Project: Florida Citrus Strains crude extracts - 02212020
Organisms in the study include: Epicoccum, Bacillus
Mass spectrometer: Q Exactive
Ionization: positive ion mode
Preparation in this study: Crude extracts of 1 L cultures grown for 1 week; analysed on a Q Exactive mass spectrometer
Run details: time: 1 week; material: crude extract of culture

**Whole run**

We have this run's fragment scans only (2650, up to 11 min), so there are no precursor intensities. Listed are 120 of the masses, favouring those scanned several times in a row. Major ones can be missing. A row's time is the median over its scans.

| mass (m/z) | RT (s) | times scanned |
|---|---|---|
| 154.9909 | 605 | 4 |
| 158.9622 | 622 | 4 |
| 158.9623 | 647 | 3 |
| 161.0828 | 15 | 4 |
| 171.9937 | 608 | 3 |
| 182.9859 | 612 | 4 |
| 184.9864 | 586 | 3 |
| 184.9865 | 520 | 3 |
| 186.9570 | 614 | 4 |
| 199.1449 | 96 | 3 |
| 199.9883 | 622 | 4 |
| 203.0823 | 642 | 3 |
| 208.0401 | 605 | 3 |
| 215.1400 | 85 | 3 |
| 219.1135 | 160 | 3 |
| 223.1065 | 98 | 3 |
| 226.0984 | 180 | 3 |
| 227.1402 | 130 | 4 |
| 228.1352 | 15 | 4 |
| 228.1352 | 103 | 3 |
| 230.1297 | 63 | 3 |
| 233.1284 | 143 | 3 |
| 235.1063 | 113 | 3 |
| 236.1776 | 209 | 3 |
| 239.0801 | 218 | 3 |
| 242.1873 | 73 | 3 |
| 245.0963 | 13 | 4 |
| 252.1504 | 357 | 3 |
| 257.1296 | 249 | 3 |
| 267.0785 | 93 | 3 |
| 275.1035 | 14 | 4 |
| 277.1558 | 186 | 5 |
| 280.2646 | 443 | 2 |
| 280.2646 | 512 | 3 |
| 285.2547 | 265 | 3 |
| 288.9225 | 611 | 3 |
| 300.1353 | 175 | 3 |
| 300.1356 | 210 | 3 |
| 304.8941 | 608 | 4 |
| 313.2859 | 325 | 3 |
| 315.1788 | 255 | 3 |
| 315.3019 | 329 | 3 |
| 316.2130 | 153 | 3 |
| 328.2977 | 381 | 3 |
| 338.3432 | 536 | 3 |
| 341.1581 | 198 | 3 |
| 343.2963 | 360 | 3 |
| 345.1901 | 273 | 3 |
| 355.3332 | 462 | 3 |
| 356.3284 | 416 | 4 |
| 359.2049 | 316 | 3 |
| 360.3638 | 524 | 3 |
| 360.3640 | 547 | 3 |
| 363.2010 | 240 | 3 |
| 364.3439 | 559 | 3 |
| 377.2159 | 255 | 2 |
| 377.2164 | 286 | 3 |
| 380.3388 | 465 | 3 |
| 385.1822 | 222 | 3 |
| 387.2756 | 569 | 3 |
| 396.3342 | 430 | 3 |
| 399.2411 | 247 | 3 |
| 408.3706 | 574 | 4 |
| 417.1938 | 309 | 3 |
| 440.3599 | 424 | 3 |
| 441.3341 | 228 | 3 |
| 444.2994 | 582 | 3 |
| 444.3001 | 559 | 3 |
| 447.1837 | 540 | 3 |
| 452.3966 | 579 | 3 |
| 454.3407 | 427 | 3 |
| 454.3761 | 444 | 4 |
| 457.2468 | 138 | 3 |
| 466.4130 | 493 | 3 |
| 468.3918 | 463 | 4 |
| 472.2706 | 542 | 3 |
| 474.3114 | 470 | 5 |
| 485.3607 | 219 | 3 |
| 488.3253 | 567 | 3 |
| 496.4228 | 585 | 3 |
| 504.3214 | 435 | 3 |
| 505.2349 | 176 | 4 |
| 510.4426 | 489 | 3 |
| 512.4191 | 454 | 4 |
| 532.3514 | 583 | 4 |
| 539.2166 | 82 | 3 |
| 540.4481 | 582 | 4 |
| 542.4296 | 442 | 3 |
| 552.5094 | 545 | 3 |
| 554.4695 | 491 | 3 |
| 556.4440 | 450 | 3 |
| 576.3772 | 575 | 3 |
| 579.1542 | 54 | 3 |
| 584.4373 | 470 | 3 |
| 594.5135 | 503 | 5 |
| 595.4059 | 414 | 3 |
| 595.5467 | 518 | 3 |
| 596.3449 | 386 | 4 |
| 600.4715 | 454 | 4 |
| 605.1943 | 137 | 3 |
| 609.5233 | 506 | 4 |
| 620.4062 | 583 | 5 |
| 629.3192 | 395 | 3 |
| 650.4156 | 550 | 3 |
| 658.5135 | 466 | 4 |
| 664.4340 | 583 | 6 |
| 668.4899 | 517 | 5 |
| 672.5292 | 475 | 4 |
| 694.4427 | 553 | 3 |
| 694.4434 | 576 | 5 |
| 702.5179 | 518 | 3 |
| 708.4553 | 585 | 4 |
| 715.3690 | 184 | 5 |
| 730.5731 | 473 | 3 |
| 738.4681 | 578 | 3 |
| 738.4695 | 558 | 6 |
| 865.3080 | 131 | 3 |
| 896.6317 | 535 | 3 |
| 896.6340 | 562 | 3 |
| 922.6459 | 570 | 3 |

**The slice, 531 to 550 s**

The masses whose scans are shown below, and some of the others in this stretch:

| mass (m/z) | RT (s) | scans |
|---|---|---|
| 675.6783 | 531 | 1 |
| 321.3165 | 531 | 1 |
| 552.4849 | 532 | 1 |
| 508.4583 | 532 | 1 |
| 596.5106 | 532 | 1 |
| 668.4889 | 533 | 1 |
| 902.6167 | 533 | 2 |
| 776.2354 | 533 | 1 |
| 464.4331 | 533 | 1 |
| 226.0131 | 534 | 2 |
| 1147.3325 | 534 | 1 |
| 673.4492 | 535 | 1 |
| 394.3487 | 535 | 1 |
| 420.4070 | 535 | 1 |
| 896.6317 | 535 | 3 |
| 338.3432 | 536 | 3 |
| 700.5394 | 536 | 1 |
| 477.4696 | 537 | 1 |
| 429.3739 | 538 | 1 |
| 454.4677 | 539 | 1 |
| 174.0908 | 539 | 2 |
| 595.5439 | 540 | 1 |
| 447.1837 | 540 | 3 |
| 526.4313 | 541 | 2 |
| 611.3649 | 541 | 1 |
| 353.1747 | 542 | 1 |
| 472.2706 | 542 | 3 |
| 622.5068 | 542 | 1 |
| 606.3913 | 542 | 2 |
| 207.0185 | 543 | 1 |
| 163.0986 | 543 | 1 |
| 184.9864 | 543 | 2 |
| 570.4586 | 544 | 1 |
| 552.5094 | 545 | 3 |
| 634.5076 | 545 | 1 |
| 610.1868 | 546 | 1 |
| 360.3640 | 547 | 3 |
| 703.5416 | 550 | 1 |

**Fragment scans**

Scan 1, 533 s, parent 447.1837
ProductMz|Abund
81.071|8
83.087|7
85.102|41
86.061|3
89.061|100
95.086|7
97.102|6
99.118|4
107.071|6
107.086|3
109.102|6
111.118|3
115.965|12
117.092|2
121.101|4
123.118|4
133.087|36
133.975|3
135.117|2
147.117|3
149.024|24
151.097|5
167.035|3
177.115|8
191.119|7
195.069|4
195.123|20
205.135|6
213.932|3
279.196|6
Tentative formulas, best first: C15H31N2O13+, score 0.65. If C15H31N2O13+: fragment formulas: 205.135 C12H17N2O+, 195.123 C8H19O5+, 191.119 C11H15N2O+, 151.097 C6H15O4+, 149.024 C8H5O3+, 133.087 C6H13O3+, 109.102 C8H13+, 107.071 C4H11O3+, 97.102 C7H13+, 95.086 C7H11+, 89.061 C4H9O2+, 85.102 C6H13+, 83.087 C6H11+, 81.071 C6H9+.

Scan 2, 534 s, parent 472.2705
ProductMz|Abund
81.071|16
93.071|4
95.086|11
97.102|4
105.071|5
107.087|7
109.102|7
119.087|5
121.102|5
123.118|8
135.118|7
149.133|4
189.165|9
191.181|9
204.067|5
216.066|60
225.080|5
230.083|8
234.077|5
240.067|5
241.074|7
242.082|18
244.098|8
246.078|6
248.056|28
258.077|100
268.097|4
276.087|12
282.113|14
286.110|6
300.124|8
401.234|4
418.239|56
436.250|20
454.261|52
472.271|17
Composition C27H38NO6+; not identified further. Confidence 1.00.
Annotated peaks:
- 81.071 C6H9+
- 93.071 C7H9+
- 95.086 C7H11+
- 97.102 C7H13+
- 105.071 C8H9+
- 107.087 C8H11+
- 109.102 C8H13+
- 119.087 C9H11+
- 121.102 C9H13+
- 123.118 C9H15+
- 135.118 C10H15+
- 149.133 C11H17+
- 189.165 C14H21+
- 191.181 C14H23+
- 204.067 C11H10NO3+
- 216.066 C12H10NO3+
- 230.083 C13H12NO3+
- 234.077 C12H12NO4+
- 240.067 C14H10NO3+
- 242.082 C14H12NO3+
- 244.098 C14H14NO3+
- 246.078 C13H12NO4+
- 248.056 C12H10NO5+
- 258.077 C14H12NO4+
- 276.087 C14H14NO5+ (loss of C13H24O)
- 286.110 C16H16NO4+ (loss of C11H22O2)
- 300.124 C17H18NO4+ (loss of C10H20O2)
- 401.234 C24H33O5+ (loss of C3H5NO)
- 418.239 C27H32NO3+ (loss of 3 H2O)
- 436.250 C27H34NO4+ (loss of 2 H2O)
- 454.261 C27H36NO5+ (loss of H2O)
- 472.271 C27H38NO6+ (precursor)

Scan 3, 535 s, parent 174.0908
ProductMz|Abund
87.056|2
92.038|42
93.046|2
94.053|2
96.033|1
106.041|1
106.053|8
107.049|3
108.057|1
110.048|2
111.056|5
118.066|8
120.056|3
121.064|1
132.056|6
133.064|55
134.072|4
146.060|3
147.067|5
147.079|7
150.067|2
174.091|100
Mass differences fit HCN to 147.079. Fragments with one fitting formula: 147.067 C7H7N4+, 134.072 C7H8N3+, 132.056 C7H6N3+, 120.056 C6H6N3+, 118.066 C8H8N+.

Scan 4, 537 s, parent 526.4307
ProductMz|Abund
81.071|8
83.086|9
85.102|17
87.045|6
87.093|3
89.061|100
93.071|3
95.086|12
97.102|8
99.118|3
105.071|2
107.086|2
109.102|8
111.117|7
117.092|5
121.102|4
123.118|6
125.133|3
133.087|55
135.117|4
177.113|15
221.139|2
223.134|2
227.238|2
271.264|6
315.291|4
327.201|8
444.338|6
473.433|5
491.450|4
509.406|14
Ion C27H60NO8+, likely [M+NH4]+ of C27H56O8; structure open. Confidence 0.89. Likely class: Organooxygen compounds.
Chance of each structure for C27H56O8 [M+NH4]+:
- 0.19 CCCCCCCCCCCCCOCCOCCOCCOCCOCCOCCOCCO
- 0.10 CCCCCCCCCCCC(C)OCCOCCOCCOCCOCCOCCOCCO (in silico)
- 0.71 something else
Annotated peaks:
- 81.071 C6H9+
- 83.086 C6H11+
- 85.102 C6H13+
- 87.045 C4H7O2+
- 95.086 C7H11+
- 97.102 C7H13+
- 109.102 C8H13+
- 111.117 C8H15+
- 117.092 C6H13O2+
- 123.118 C9H15+
- 271.264 C17H35O2+
- 509.406 C27H57O8+ (loss of NH3)

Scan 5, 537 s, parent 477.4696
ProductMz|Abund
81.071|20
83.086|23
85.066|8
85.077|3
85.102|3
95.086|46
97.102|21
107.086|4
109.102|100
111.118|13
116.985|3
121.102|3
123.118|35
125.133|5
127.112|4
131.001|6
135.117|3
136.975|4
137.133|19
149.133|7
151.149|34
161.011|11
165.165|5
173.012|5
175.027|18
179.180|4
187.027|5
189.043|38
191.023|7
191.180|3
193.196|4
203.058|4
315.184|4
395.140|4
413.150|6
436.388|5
Composition C32H61O2+; not identified further. Confidence 0.92.
Annotated peaks:
- 81.071 C6H9+
- 83.086 C6H11+
- 85.066 C5H9O+
- 95.086 C7H11+
- 97.102 C7H13+
- 107.086 C8H11+
- 109.102 C8H13+
- 111.118 C8H15+
- 123.118 C9H15+
- 125.133 C9H17+
- 137.133 C10H17+
- 149.133 C11H17+
- 151.149 C11H19+
- 165.165 C12H21+
- 193.196 C14H25+

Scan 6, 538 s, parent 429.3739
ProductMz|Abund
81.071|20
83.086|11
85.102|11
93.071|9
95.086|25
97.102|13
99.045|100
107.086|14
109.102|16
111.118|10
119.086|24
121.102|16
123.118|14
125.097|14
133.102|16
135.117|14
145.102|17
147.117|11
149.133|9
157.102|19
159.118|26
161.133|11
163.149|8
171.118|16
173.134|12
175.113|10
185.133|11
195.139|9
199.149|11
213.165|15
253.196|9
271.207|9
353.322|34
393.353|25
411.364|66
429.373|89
Ion C29H49O2+, likely [M+H]+ of C29H48O2; structure open. Confidence 0.82. Likely class: Steroids and steroid derivatives.
Chance of each structure for C29H48O2 [M+H]+:
- 0.17 Stigmastane-3,6-dione, CCC(CCC(C)C1CCC2C3CC(=O)C4CC(=O)CCC4(C)C3CCC12C)C(C)C
- 0.06 CCC(CCC(C)C1CCC2C3C(=O)C=C4CC(O)CCC4(C)C3CCC12C)C(C)C
- 0.77 something else
Annotated peaks:
- 81.071 C6H9+
- 83.086 C6H11+
- 85.102 C6H13+
- 93.071 C7H9+
- 95.086 C7H11+
- 97.102 C7H13+
- 99.045 C5H7O2+
- 107.086 C8H11+
- 109.102 C8H13+
- 111.118 C8H15+
- 119.086 C9H11+
- 121.102 C9H13+
- 123.118 C9H15+
- 125.097 C8H13O+
- 133.102 C10H13+
- 135.117 C10H15+
- 145.102 C11H13+
- 147.117 C11H15+
- 149.133 C11H17+
- 157.102 C12H13+
- 159.118 C12H15+
- 161.133 C12H17+
- 163.149 C12H19+
- 171.118 C13H15+
- 173.134 C13H17+
- 175.113 C12H15O+
- 185.133 C14H17+
- 195.139 C12H19O2+
- 199.149 C15H19+
- 213.165 C16H21+
- 271.207 C19H27O+ (loss of C10H22O)
- 353.322 C26H41+ (loss of C3H8O2)
- 393.353 C29H45+ (loss of 2 H2O)
- 411.364 C29H47O+ (loss of H2O)
- 429.373 C29H49O2+ (precursor)

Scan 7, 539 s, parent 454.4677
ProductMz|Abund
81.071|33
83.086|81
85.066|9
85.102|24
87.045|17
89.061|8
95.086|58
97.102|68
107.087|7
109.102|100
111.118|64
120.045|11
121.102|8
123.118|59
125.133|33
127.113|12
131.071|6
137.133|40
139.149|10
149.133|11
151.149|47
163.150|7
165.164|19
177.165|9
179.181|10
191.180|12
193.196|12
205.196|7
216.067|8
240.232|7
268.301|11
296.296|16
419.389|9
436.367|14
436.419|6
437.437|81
Fragments with one fitting formula: 165.164 C12H21+, 163.150 C12H19+, 151.149 C11H19+, 149.133 C11H17+, 139.149 C10H19+, 137.133 C10H17+, 131.071 C6H11O3+, 127.113 C8H15O+, 125.133 C9H17+, 123.118 C9H15+, 121.102 C9H13+, 111.118 C8H15+, 109.102 C8H13+, 107.087 C8H11+, 97.102 C7H13+, 95.086 C7H11+, 89.061 C4H9O2+, 87.045 C4H7O2+, 85.102 C6H13+, 85.066 C5H9O+, 83.086 C6H11+, 81.071 C6H9+.

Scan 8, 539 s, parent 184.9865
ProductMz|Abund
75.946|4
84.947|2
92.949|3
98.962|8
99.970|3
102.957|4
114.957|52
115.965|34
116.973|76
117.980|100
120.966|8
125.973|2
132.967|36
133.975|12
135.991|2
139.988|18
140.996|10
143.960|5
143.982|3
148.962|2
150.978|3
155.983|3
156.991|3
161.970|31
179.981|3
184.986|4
Likely inorganic or metal-containing ion. Confidence 0.80.

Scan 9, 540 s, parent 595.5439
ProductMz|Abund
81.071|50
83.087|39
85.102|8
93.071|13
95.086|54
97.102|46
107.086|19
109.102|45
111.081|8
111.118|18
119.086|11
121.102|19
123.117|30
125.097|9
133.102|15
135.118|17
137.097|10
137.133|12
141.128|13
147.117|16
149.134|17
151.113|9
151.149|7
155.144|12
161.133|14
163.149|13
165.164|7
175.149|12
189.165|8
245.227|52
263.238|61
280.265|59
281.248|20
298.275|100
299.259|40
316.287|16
Composition C36H71N2O4+; not identified further. Confidence 0.99.
Annotated peaks:
- 81.071 C6H9+
- 83.087 C6H11+
- 85.102 C6H13+
- 93.071 C7H9+
- 95.086 C7H11+
- 97.102 C7H13+
- 107.086 C8H11+
- 109.102 C8H13+
- 111.081 C7H11O+
- 111.118 C8H15+
- 119.086 C9H11+
- 121.102 C9H13+
- 123.117 C9H15+
- 125.097 C8H13O+
- 133.102 C10H13+
- 135.118 C10H15+
- 137.097 C9H13O+
- 137.133 C10H17+
- 141.128 C9H17O+
- 147.117 C11H15+
- 149.134 C11H17+
- 151.113 C10H15O+
- 151.149 C11H19+
- 155.144 C10H19O+
- 161.133 C12H17+
- 163.149 C12H19+
- 165.164 C12H21+
- 175.149 C13H19+
- 189.165 C14H21+
- 245.227 C18H29+
- 263.238 C18H31O+
- 280.265 C18H34NO+
- 281.248 C18H33O2+
- 298.275 C18H36NO2+
- 299.259 C18H35O3+
- 316.287 C18H38NO3+

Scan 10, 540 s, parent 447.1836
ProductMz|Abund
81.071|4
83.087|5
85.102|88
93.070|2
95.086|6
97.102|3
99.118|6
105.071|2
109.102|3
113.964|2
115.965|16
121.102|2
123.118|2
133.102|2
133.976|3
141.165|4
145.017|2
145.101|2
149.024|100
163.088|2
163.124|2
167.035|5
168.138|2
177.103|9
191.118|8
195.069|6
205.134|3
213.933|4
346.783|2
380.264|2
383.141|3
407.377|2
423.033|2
Fragments with one fitting formula: 99.118 C7H15+, 95.086 C7H11+, 85.102 C6H13+, 83.087 C6H11+.

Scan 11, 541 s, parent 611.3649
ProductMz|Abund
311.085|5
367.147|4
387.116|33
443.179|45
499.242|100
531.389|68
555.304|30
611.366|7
Best ion formula, uncertain: C40H52O3P+. Confidence 0.66. Likely class: Benzene and substituted derivatives.
Chance of each structure for C40H51O3P [M+H]+:
- 0.10 CC(C)(C)c1ccc(OP(Oc2ccc(-c3ccccc3)cc2)Oc2ccc(C(C)(C)C)cc2C(C)(C)C)c(C(C)(C)C)c1 (in silico)
- 0.90 something else
Annotated peaks:
- 311.085 C18H16O3P+
- 387.116 C24H20O3P+
- 443.179 C28H28O3P+ (loss of C12H24)
- 499.242 C32H36O3P+ (loss of C8H16)
- 555.304 C36H44O3P+ (loss of C4H8)
- 611.366 C40H52O3P+ (precursor)

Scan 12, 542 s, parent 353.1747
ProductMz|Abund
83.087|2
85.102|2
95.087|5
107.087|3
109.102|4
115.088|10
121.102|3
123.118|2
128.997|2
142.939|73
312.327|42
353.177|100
Fragments with one fitting formula: 115.088 C5H11N2O+, 109.102 C8H13+.

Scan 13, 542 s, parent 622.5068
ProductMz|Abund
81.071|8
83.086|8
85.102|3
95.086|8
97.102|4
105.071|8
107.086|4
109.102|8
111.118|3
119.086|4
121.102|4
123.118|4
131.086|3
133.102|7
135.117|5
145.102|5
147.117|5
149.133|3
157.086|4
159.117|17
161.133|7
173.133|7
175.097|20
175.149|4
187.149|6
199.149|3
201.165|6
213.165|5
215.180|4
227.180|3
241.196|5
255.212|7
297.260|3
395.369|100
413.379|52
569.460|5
Tentative formulas, best first: C37H68NO6+, score 0.78. Top candidate: [M+NH4]+ of C37H64O6. If C37H68NO6+: assigned ions: 569.460 C37H61O4+, 413.379 C29H49O+, 255.212 C19H27+, 241.196 C18H25+, 213.165 C16H21+, 201.165 C15H21+, 187.149 C14H19+, 175.097 C8H15O4+, 173.133 C13H17+, 161.133 C12H17+, 159.117 C12H15+, 147.117 C11H15+, 145.102 C11H13+, 135.117 C10H15+, 133.102 C10H13+, 109.102 C8H13+, 105.071 C8H9+, 97.102 C7H13+, 95.086 C7H11+, 83.086 C6H11+, 81.071 C6H9+.

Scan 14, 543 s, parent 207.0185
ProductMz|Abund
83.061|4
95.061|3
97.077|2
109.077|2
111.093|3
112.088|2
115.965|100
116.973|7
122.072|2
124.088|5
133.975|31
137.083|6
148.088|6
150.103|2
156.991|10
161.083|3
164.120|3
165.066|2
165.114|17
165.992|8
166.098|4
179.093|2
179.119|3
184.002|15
Unassigned.

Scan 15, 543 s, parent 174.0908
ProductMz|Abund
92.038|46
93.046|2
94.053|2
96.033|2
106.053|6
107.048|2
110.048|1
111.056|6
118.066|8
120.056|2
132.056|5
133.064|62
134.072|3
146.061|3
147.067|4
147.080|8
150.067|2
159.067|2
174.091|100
Mass differences fit HCN to 147.080. Fragments with one fitting formula: 147.067 C7H7N4+, 132.056 C7H6N3+, 118.066 C8H8N+.

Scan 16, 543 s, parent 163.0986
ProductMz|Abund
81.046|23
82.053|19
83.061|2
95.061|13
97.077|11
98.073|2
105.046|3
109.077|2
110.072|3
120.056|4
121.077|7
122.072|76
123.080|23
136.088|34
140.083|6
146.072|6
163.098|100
Composition C8H11N4+; not identified further. Confidence 1.00.
Annotated peaks:
- 81.046 C4H5N2+ (loss of C4H6N2)
- 95.061 C5H7N2+ (loss of C3H4N2)
- 97.077 C5H9N2+ (loss of C3H2N2)
- 110.072 C5H8N3+ (loss of C3H3N)
- 120.056 C6H6N3+ (loss of C2H5N)
- 121.077 C7H9N2+ (loss of CH2N2)
- 122.072 C6H8N3+ (loss of C2H3N)
- 123.080 C6H9N3+•
- 136.088 C7H10N3+ (loss of HCN)
- 146.072 C8H8N3+ (loss of NH3)
- 163.098 C8H11N4+ (precursor)

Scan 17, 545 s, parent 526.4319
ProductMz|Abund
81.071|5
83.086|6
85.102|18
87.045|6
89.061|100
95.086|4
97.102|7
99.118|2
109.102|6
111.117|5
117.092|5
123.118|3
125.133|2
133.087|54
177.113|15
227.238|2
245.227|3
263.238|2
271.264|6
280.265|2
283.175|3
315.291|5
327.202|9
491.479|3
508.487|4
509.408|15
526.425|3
Ion C27H60NO8+, likely [M+NH4]+ of C27H56O8; structure open. Confidence 0.93. Likely class: Organooxygen compounds.
Chance of each structure for C27H56O8 [M+NH4]+:
- 0.19 CCCCCCCCCCCCCOCCOCCOCCOCCOCCOCCOCCO
- 0.10 CCCCCCCCCCCC(C)OCCOCCOCCOCCOCCOCCOCCO (in silico)
- 0.71 something else
Annotated peaks:
- 81.071 C6H9+
- 83.086 C6H11+
- 85.102 C6H13+
- 87.045 C4H7O2+
- 95.086 C7H11+
- 97.102 C7H13+
- 109.102 C8H13+
- 111.117 C8H15+
- 117.092 C6H13O2+
- 271.264 C17H35O2+
- 327.202 C14H31O8+ (loss of C13H29N)
- 509.408 C27H57O8+ (loss of NH3)

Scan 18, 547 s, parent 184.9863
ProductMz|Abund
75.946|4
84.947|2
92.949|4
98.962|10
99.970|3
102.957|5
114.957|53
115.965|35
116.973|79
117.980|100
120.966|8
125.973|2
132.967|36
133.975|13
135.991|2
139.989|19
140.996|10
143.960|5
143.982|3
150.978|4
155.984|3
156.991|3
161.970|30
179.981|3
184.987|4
Likely inorganic or metal-containing ion. Confidence 0.80.

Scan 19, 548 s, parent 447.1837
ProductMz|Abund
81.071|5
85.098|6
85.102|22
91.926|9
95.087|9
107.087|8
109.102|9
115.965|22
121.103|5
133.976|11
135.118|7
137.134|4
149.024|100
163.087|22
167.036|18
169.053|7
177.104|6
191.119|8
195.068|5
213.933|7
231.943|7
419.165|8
Fragments with one fitting formula: 135.118 C10H15+, 107.087 C8H11+, 95.087 C7H11+, 85.102 C6H13+, 81.071 C6H9+.

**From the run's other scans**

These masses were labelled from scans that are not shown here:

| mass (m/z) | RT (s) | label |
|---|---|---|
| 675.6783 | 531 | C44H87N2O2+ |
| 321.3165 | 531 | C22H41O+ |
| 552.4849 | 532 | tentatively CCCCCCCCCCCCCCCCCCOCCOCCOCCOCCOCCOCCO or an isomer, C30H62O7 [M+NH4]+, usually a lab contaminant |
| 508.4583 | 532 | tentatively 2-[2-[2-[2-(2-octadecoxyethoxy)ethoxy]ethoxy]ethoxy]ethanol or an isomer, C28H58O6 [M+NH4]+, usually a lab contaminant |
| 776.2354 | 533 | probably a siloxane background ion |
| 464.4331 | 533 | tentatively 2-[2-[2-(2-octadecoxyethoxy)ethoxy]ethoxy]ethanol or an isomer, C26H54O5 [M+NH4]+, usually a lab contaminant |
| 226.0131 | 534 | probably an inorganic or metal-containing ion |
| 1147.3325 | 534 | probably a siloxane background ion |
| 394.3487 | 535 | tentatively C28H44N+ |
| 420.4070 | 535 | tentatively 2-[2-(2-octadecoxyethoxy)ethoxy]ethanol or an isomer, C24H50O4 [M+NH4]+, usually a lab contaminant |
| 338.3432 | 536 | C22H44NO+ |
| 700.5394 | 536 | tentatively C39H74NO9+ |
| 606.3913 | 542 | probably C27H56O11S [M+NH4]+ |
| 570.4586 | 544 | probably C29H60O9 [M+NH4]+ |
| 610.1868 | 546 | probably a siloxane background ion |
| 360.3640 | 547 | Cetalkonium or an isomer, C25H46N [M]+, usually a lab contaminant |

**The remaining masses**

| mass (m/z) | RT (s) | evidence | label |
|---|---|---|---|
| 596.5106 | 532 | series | likely a PEG-type polymer or detergent, in a series with steps of C2H4O |
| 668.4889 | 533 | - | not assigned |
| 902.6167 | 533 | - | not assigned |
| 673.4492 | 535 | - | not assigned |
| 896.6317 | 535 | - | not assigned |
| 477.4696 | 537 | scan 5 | C32H61O2+ |
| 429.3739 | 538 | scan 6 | probably C29H48O2 [M+H]+ |
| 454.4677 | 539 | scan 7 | not assigned |
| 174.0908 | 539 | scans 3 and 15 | not assigned |
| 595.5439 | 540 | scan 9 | C36H71N2O4+ |
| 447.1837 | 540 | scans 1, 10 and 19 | not assigned |
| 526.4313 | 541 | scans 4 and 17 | probably C27H56O8 [M+NH4]+ |
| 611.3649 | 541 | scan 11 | tentatively C40H52O3P+ |
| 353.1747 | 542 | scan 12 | not assigned |
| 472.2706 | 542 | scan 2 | C27H38NO6+ |
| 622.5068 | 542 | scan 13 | not assigned |
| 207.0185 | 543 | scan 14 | not assigned |
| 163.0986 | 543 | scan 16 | C8H11N4+ |
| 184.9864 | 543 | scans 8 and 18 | probably an inorganic or metal-containing ion |
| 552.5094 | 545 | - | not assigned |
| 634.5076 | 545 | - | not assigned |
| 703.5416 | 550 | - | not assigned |